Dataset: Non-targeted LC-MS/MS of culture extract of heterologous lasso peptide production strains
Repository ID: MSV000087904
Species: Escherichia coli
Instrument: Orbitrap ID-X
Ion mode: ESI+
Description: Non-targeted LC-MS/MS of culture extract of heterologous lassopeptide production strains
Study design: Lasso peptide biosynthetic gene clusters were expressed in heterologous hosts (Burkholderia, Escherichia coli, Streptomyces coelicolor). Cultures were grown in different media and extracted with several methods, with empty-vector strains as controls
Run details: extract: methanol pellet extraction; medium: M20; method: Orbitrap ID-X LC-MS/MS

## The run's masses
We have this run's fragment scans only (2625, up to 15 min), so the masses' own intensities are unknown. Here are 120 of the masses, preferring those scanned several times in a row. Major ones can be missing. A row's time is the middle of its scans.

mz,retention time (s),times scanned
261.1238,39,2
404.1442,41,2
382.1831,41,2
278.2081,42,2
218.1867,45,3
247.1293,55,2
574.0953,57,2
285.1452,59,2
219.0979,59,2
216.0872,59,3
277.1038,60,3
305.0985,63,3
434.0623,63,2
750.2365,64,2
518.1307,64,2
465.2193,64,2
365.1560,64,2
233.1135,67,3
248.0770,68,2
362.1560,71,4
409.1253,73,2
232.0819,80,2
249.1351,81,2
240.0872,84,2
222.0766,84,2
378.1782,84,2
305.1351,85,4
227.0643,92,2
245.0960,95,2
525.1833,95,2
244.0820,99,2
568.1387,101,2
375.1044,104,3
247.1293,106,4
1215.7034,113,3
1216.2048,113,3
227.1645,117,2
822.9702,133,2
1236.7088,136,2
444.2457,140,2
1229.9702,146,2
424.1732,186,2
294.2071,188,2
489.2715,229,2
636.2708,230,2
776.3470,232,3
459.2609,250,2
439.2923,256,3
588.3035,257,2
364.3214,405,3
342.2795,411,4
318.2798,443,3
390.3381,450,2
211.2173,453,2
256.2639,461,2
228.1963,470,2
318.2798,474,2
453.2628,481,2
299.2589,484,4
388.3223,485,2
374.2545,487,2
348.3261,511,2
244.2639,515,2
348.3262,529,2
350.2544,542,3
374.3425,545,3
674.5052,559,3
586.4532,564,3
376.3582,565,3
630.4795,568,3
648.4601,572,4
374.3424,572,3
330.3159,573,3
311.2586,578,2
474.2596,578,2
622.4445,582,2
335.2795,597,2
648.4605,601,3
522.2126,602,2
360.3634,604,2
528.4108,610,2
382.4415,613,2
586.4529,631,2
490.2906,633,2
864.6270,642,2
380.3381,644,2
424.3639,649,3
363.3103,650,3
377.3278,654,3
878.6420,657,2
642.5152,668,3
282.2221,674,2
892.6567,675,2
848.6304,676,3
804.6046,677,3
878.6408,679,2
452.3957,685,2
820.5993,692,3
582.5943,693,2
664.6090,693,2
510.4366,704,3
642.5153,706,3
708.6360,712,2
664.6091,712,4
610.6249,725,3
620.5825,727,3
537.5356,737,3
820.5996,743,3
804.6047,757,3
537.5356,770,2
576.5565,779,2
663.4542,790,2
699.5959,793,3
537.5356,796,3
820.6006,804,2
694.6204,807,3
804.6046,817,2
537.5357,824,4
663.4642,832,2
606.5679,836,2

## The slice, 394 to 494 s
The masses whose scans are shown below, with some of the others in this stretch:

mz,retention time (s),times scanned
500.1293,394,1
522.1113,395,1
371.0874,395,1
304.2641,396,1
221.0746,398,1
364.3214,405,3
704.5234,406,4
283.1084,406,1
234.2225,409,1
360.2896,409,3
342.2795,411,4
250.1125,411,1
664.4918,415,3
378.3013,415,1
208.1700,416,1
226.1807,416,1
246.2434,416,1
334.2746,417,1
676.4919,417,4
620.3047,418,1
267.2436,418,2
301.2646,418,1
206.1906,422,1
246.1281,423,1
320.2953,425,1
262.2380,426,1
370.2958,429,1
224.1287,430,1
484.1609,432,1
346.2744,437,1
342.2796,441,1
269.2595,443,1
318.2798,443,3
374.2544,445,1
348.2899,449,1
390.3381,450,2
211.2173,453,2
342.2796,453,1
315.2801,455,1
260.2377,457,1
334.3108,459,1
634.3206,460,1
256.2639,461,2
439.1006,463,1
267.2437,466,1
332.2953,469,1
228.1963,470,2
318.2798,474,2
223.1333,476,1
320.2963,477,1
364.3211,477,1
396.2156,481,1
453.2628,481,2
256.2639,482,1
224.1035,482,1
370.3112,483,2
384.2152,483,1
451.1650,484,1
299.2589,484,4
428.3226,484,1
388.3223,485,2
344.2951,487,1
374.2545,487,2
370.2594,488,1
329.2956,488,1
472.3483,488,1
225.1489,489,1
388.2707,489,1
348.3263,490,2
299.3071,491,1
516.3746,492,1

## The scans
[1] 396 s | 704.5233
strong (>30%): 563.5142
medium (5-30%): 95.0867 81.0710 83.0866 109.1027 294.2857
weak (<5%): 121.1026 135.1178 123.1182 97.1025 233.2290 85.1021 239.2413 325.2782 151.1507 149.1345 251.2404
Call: The ion is C38H75NO8P+. Confidence 0.91.
Peak formulas, by exact mass:
- 563.5142 C33H72O4P+

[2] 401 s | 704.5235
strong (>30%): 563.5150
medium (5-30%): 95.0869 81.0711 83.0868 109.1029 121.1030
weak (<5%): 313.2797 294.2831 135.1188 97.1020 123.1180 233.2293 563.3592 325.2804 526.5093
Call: The ion is C38H75NO8P+. Confidence 0.91. Likely class: Glycerophospholipids.
Peak formulas, by exact mass:
- 563.5150 C33H72O4P+

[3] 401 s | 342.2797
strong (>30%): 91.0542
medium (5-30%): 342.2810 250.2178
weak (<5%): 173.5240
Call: The ion is C23H36NO+. Confidence 0.99.
Peak formulas, by exact mass:
- 91.0542 C7H7+
- 342.2810 C23H36NO+ precursor

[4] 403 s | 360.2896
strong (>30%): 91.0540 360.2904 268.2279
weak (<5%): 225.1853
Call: The ion is C23H38NO2+. Confidence 1.00. Likely class: Benzene and substituted derivatives.
Peak formulas, by exact mass:
- 91.0540 C7H7+
- 268.2279 C16H30NO2+ (C7H8 lost)
- 360.2904 C23H38NO2+ precursor

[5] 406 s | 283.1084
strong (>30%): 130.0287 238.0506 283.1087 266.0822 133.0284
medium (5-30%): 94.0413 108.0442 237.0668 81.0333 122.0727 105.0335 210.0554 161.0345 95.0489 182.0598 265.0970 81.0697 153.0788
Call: Likely formula C16H14N2O3 ([M+H]+, ion C16H15N2O3+). Confidence 0.91.
Peak formulas, by exact mass:
- 81.0333 C5H5O+
- 81.0697 C6H9+
- 94.0413 C6H6O+•
- 95.0489 C6H7O+
- 105.0335 C7H5O+
- 108.0442 C6H6NO+
- 122.0727 C8H10O+•
- 133.0284 C8H5O2+
- 161.0345 C8H5N2O2+
- 182.0598 C12H8NO+
- 210.0554 C13H8NO2+ (C3H7NO lost)
- 238.0506 C14H8NO3+ (C2H7N lost)
- 265.0970 C16H13N2O2+ (H2O lost)
- 283.1087 C16H15N2O3+ precursor

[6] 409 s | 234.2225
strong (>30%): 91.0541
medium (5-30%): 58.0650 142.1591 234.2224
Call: Likely formula C16H27N ([M+H]+, ion C16H28N+). Confidence 0.94.
Peak formulas, by exact mass:
- 58.0650 C3H8N+
- 91.0541 C7H7+
- 142.1591 C9H20N+ (C7H8 lost)
- 234.2224 C16H28N+ precursor

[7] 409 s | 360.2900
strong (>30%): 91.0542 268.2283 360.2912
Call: The ion is C23H38NO2+. Confidence 1.00.
Peak formulas, by exact mass:
- 91.0542 C7H7+
- 360.2912 C23H38NO2+ precursor

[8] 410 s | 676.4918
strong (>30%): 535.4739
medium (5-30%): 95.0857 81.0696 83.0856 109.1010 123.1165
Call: PE 31:1, C36H70NO8P, [M+H]+; phosphatidylethanolamine by its class-specific fragments. Sum composition; the individual chains are not resolved.
Peak formulas, by exact mass:
- 81.0696 C6H9+
- 83.0856 C6H11+
- 95.0857 C7H11+
- 109.1010 C8H13+
- 123.1165 C9H15+

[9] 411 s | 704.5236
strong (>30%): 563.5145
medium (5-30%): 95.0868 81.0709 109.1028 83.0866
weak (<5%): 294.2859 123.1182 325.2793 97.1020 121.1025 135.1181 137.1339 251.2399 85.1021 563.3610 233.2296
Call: The ion is C38H75NO8P+. Confidence 0.91.
Peak formulas, by exact mass:
- 563.5145 C33H72O4P+

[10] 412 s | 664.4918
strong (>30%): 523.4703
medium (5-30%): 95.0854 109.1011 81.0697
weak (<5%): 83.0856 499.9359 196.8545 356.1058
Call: [M+H]+ of PE 30:0, C35H70NO8P (rule-based lipid annotation). Only the total of carbons and double bonds is known.
Peak formulas, by exact mass:
- 81.0697 C6H9+
- 95.0854 C7H11+
- 109.1011 C8H13+
- 523.4703 C33H63O4+

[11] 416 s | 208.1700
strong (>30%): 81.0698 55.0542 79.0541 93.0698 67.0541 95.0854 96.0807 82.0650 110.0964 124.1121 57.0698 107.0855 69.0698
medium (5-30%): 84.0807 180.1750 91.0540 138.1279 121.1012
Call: The ion is C13H22NO+. Another ion of the same compound would help confirm this. Confidence 0.98.
Peak formulas, by exact mass:
- 55.0542 C4H7+
- 57.0698 C4H9+
- 67.0541 C5H7+
- 69.0698 C5H9+
- 79.0541 C6H7+
- 81.0698 C6H9+
- 82.0650 C5H8N+
- 84.0807 C5H10N+
- 91.0540 C7H7+
- 93.0698 C7H9+
- 95.0854 C7H11+
- 96.0807 C6H10N+
- 107.0855 C8H11+
- 110.0964 C7H12N+ (C6H10O lost)
- 121.1012 C9H13+ (C4H9NO lost)
- 124.1121 C8H14N+ (C5H8O lost)
- 138.1279 C9H16N+ (C4H6O lost)
- 180.1750 C12H22N+ (CO lost)

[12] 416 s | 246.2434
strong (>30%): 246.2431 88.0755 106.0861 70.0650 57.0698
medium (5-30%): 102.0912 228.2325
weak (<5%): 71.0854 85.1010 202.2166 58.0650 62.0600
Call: The ion is C14H32NO2+. Confidence 1.00.
Peak formulas, by exact mass:
- 57.0698 C4H9+
- 71.0854 C5H11+
- 228.2325 C14H30NO+ (H2O lost)
- 246.2431 C14H32NO2+ precursor

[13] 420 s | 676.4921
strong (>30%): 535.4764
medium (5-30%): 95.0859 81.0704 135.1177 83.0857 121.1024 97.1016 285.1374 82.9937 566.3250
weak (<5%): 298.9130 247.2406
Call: Low-mass fragments fit 97.1016 C7H13+, 95.0859 C7H11+, 83.0857 C6H11+, 81.0704 C6H9+. No confident formula. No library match.

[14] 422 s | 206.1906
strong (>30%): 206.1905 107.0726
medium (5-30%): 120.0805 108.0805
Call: Likely formula C14H23N ([M+H]+, ion C14H24N+). Confidence 0.88.
Peak formulas, by exact mass:
- 107.0726 C7H9N+•
- 108.0805 C7H10N+ (C7H14 lost)
- 120.0805 C8H10N+ (C6H14 lost)
- 206.1905 C14H24N+ precursor
Possible structures for C14H23N [M+H]+ (probability):
- N-heptyl-4-methylaniline, CCCCCCCNc1ccc(C)cc1, p=0.08
- 4-methyl-N-(5-methylhexyl)aniline, Cc1ccc(NCCCCC(C)C)cc1, p=0.07
- none of these, p=0.85

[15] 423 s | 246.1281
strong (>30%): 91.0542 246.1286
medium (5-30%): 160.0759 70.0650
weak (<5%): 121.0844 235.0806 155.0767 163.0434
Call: The ion is C18H16N+. Confidence 0.99.
Peak formulas, by exact mass:
- 70.0650 C4H8N+
- 91.0542 C7H7+
- 246.1286 C18H16N+ precursor
Possible structures (probability):
- 1-benzyl-4-phenylpyridin-1-ium, c1ccc(C[n+]2ccc(-c3ccccc3)cc2)cc1 as [M]+, p=0.13
- 3-phenyl-1-quinolin-2-ylpropan-1-ol, OC(CCc1ccccc1)c1ccc2ccccc2n1 as [M+H-H2O]+, p=0.04
- none of these, p=0.83

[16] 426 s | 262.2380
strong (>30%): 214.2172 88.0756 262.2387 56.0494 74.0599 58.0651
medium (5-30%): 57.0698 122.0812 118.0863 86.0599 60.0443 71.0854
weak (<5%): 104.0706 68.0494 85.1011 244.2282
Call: The ion is C14H32NO3+. Confidence 0.98.
Peak formulas, by exact mass:
- 56.0494 C3H6N+
- 57.0698 C4H9+
- 58.0651 C3H8N+
- 60.0443 C2H6NO+
- 71.0854 C5H11+
- 74.0599 C3H8NO+
- 86.0599 C4H8NO+
- 88.0756 C4H10NO+
- 118.0863 C5H12NO2+
- 122.0812 C4H12NO3+
- 214.2172 C13H28NO+ (CH4O2 lost)
- 262.2387 C14H32NO3+ precursor

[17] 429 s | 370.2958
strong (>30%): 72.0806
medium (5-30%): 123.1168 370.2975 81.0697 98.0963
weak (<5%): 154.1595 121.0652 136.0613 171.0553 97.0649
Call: Putatively Methyl 1,2,2,6,6-pentamethyl-4-piperidinyl sebacate (C21H39NO4, [M+H]+): COC(=O)CCCCCCCCC(=O)OC1CC(C)(C)N(C)C(C)(C)C1.
Peak formulas, by exact mass:
- 72.0806 C4H10N+
- 81.0697 C6H9+
- 98.0963 C6H12N+
- 123.1168 C9H15+
- 154.1595 C10H20N+ from *C1CC(C)(C)N(C)C(C)(C)C1
- 370.2975 C21H40NO4+ precursor

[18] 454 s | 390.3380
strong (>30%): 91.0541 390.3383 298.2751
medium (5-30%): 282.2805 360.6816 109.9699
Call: The ion is C25H44NO2+. Confidence 0.98.
Peak formulas, by exact mass:
- 91.0541 C7H7+
- 390.3383 C25H44NO2+ precursor
Possible structures for C25H44NO2 [M]+ (probability):
- benzyl-bis(2-hydroxyethyl)-[(E)-tetradec-1-enyl]azanium, CCCCCCCCCCCCC=C[N+](CCO)(CCO)Cc1ccccc1, p=0.16
- C[N+](C)(CCCCCCCCCCCCCCCC(=O)O)Cc1ccccc1 (in silico), p=0.14
- none of these, p=0.70

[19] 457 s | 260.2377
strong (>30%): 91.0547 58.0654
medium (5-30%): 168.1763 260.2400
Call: Likely formula C18H29N ([M+H]+, ion C18H30N+). Confidence 0.93.
Peak formulas, by exact mass:
- 58.0654 C3H8N+
- 91.0547 C7H7+
- 260.2400 C18H30N+ precursor
Possible structures for C18H29N [M+H]+ (probability):
- N-benzyl-5-cyclohexylpentan-1-amine, c1ccc(CNCCCCCC2CCCCC2)cc1, p=0.06
- N-benzyl-N-methyldec-9-en-1-amine, C=CCCCCCCCCN(C)Cc1ccccc1, p=0.04
- none of these, p=0.90

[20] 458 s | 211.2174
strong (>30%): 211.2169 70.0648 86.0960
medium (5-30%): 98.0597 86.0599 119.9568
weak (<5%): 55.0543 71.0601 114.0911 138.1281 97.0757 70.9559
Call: The ion is C13H27N2+. Confidence 0.98.
Peak formulas, by exact mass:
- 55.0543 C4H7+
- 70.0648 C4H8N+
- 71.0601 C3H7N2+
- 86.0960 C5H12N+
- 97.0757 C5H9N2+
- 138.1281 C9H16N+ (C4H11N lost)
- 211.2169 C13H27N2+ precursor

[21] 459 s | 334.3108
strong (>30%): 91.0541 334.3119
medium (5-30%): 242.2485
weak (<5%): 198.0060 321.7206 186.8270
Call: The ion is C22H40NO+. Confidence 1.00.
Peak formulas, by exact mass:
- 91.0541 C7H7+
- 242.2485 C15H32NO+ (C7H8 lost)
- 334.3119 C22H40NO+ precursor

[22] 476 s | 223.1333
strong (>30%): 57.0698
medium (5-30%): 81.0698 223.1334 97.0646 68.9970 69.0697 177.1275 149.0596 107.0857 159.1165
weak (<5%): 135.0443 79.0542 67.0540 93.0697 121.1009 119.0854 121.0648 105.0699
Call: The ion is C13H19O3+. Confidence 1.00.
Peak formulas, by exact mass:
- 57.0698 C4H9+
- 68.9970 C3HO2+
- 69.0697 C5H9+
- 79.0542 C6H7+
- 81.0698 C6H9+
- 97.0646 C6H9O+
- 107.0857 C8H11+
- 135.0443 C8H7O2+ (C5H12O lost)
- 149.0596 C9H9O2+ (C4H10O lost)
- 159.1165 C12H15+ (CH2O2 + H2O lost)
- 177.1275 C12H17O+ (CH2O2 lost)
- 223.1334 C13H19O3+ precursor

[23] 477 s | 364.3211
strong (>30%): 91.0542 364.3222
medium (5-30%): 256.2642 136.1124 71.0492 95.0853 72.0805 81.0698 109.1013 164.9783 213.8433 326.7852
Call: Likely formula C23H42NO2 ([M]+, ion C23H42NO2+). Confidence 0.80.
Peak formulas, by exact mass:
- 71.0492 C4H7O+
- 72.0805 C4H10N+
- 81.0698 C6H9+
- 91.0542 C7H7+
- 95.0853 C7H11+
- 109.1013 C8H13+
- 136.1124 C9H14N+
- 256.2642 C16H34NO+
- 364.3222 C23H42NO2+ precursor

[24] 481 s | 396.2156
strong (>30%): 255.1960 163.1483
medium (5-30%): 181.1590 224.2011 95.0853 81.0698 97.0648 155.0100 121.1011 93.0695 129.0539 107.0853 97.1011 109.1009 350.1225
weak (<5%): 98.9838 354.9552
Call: [M+H]+ of LPE 12:1, C17H34NO7P (rule-based lipid annotation). The chain is known only by its carbons and double bonds.
Peak formulas, by exact mass:
- 81.0698 C6H9+
- 93.0695 C7H9+
- 95.0853 C7H11+
- 97.0648 C6H9O+
- 97.1011 C7H13+
- 98.9838 H4O4P+
- 107.0853 C8H11+
- 109.1009 C8H13+
- 121.1011 C9H13+
- 129.0539 C6H9O3+
- 155.0100 C3H8O5P+
- 163.1483 C12H19+
- 181.1590 C12H21O+
- 224.2011 C14H26NO+
- 255.1960 C15H27O3+

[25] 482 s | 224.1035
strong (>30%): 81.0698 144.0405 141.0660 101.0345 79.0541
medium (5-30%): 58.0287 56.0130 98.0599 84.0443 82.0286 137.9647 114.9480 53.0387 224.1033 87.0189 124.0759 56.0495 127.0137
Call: Likely formula C10H13N3O3 ([M+H]+, ion C10H14N3O3+). Confidence 0.96.
Peak formulas, by exact mass:
- 53.0387 C4H5+
- 56.0130 C2H2NO+
- 56.0495 C3H6N+
- 58.0287 C2H4NO+
- 79.0541 C6H7+
- 81.0698 C6H9+
- 82.0286 C4H4NO+
- 84.0443 C4H6NO+
- 87.0189 C2H3N2O2+
- 98.0599 C5H8NO+
- 101.0345 C3H5N2O2+
- 124.0759 C7H10NO+
- 127.0137 C4H3N2O3+ (C6H11N lost)
- 141.0660 C6H9N2O2+ (C4H5NO lost)
- 144.0405 C4H6N3O3+ (C6H8 lost)
- 224.1033 C10H14N3O3+ precursor

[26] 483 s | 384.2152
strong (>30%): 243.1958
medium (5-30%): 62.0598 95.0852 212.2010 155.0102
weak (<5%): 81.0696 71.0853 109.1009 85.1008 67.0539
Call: [M+H]+ of LPE 11:0, C16H34NO7P (rule-based lipid annotation).
Peak formulas, by exact mass:
- 62.0598 C2H8NO+
- 95.0852 C7H11+
- 155.0102 C3H8O5P+
- 212.2010 C13H26NO+
- 243.1958 C14H27O3+

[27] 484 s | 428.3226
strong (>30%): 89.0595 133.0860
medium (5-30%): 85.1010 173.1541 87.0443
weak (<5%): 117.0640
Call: Likely formula C20H42O8 ([M+NH4]+, ion C20H46NO8+). Confidence 0.96.
Peak formulas, by exact mass:
- 85.1010 C6H13+
- 87.0443 C4H7O2+
- 89.0595 C4H9O2+
- 133.0860 C6H13O3+
- 173.1541 C10H21O2+
Possible structures for C20H42O8 [M+NH4]+ (probability):
- CCCCCCOCCOCCOCCOCCOCCOCCOCCO, p=0.47
- CCC(C)CCOCCOCCOCCOCCOCCOCCOCCO, p=0.12
- none of these, p=0.41

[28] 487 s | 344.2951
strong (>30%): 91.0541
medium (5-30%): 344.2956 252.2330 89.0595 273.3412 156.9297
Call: The ion is C23H38NO+. Confidence 1.00.
Peak formulas, by exact mass:
- 91.0541 C7H7+
- 252.2330 C16H30NO+ (C7H8 lost)
- 344.2956 C23H38NO+ precursor

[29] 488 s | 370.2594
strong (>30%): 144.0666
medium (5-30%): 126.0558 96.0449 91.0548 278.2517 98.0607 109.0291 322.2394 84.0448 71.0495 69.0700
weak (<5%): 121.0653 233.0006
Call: The ion is C20H36NO5+. Another ion of the same compound would help confirm this.

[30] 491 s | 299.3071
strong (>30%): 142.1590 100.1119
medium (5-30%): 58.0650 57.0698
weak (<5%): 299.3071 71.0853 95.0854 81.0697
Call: The ion is C18H39N2O+. Confidence 0.90.
Peak formulas, by exact mass:
- 57.0698 C4H9+
- 58.0650 C3H8N+
- 71.0853 C5H11+
- 100.1119 C6H14N+
- 142.1590 C9H20N+
- 299.3071 C18H39N2O+ precursor

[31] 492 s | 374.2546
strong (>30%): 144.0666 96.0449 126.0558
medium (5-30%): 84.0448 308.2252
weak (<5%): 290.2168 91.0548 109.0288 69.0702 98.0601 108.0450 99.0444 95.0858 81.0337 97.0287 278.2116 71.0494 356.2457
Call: The ion is C19H36NO6+.

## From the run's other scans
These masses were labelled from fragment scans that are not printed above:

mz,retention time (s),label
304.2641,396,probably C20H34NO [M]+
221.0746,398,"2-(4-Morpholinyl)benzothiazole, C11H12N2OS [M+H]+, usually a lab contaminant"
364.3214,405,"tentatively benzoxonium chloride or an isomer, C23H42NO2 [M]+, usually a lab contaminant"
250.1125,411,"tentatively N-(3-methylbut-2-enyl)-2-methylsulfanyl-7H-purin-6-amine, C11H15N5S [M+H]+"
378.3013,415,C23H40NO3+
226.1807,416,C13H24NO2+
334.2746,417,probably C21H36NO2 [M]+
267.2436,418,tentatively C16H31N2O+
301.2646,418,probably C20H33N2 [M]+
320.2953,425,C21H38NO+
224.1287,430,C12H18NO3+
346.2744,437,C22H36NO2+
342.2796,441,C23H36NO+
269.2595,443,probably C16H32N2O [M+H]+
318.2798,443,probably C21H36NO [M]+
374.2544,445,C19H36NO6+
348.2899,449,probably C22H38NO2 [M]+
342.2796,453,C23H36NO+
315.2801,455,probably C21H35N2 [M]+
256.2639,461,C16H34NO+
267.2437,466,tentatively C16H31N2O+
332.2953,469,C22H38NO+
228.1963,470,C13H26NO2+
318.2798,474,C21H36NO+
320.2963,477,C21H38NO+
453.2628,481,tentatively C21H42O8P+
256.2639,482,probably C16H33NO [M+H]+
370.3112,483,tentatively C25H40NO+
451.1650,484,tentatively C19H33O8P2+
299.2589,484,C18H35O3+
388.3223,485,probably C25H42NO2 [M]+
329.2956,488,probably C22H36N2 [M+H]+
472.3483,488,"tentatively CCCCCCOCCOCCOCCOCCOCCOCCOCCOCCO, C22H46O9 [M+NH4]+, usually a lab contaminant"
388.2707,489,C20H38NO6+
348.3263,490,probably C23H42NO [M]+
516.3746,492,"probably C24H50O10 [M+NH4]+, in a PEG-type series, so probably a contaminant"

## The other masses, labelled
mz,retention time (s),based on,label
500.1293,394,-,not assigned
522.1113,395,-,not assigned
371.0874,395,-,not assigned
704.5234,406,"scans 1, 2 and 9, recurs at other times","C38H75NO8P+ (perhaps background, or a peak's tail)"
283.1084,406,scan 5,probably C16H14N2O3 [M+H]+
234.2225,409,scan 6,probably C16H27N [M+H]+
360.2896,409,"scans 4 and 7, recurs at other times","C23H38NO2+ (perhaps background, or a peak's tail)"
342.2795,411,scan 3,C23H36NO+
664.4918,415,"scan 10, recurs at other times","PE 30:0, C35H70NO8P [M+H]+ (perhaps background, or a peak's tail)"
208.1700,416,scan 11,probably C13H22NO+
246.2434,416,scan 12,C14H32NO2+
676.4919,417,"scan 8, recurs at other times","PE 31:1, C36H70NO8P [M+H]+ (perhaps background, or a peak's tail)"
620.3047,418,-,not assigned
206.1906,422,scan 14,probably C14H23N [M+H]+
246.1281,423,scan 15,C18H16N+
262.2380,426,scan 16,C14H32NO3+
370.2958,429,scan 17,"putatively Methyl 1,2,2,6,6-pentamethyl-4-piperidinyl sebacate, C21H39NO4 [M+H]+, usually a lab contaminant"
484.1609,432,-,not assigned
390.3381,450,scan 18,C25H44NO2+
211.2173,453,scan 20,C13H27N2+
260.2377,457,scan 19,probably C18H29N [M+H]+
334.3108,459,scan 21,C22H40NO+
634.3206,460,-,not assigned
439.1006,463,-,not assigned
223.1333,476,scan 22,C13H19O3+
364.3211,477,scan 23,probably C23H42NO2 [M]+
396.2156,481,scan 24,"LPE 12:1, C17H34NO7P [M+H]+"
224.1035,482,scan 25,probably C10H13N3O3 [M+H]+
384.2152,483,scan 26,"LPE 11:0, C16H34NO7P [M+H]+"
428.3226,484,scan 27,"probably C20H42O8 [M+NH4]+, in a PEG-type series, so probably a contaminant"
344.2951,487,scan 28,C23H38NO+
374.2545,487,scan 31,probably C19H36NO6+
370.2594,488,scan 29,probably C20H36NO5+
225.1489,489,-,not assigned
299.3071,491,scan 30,C18H39N2O+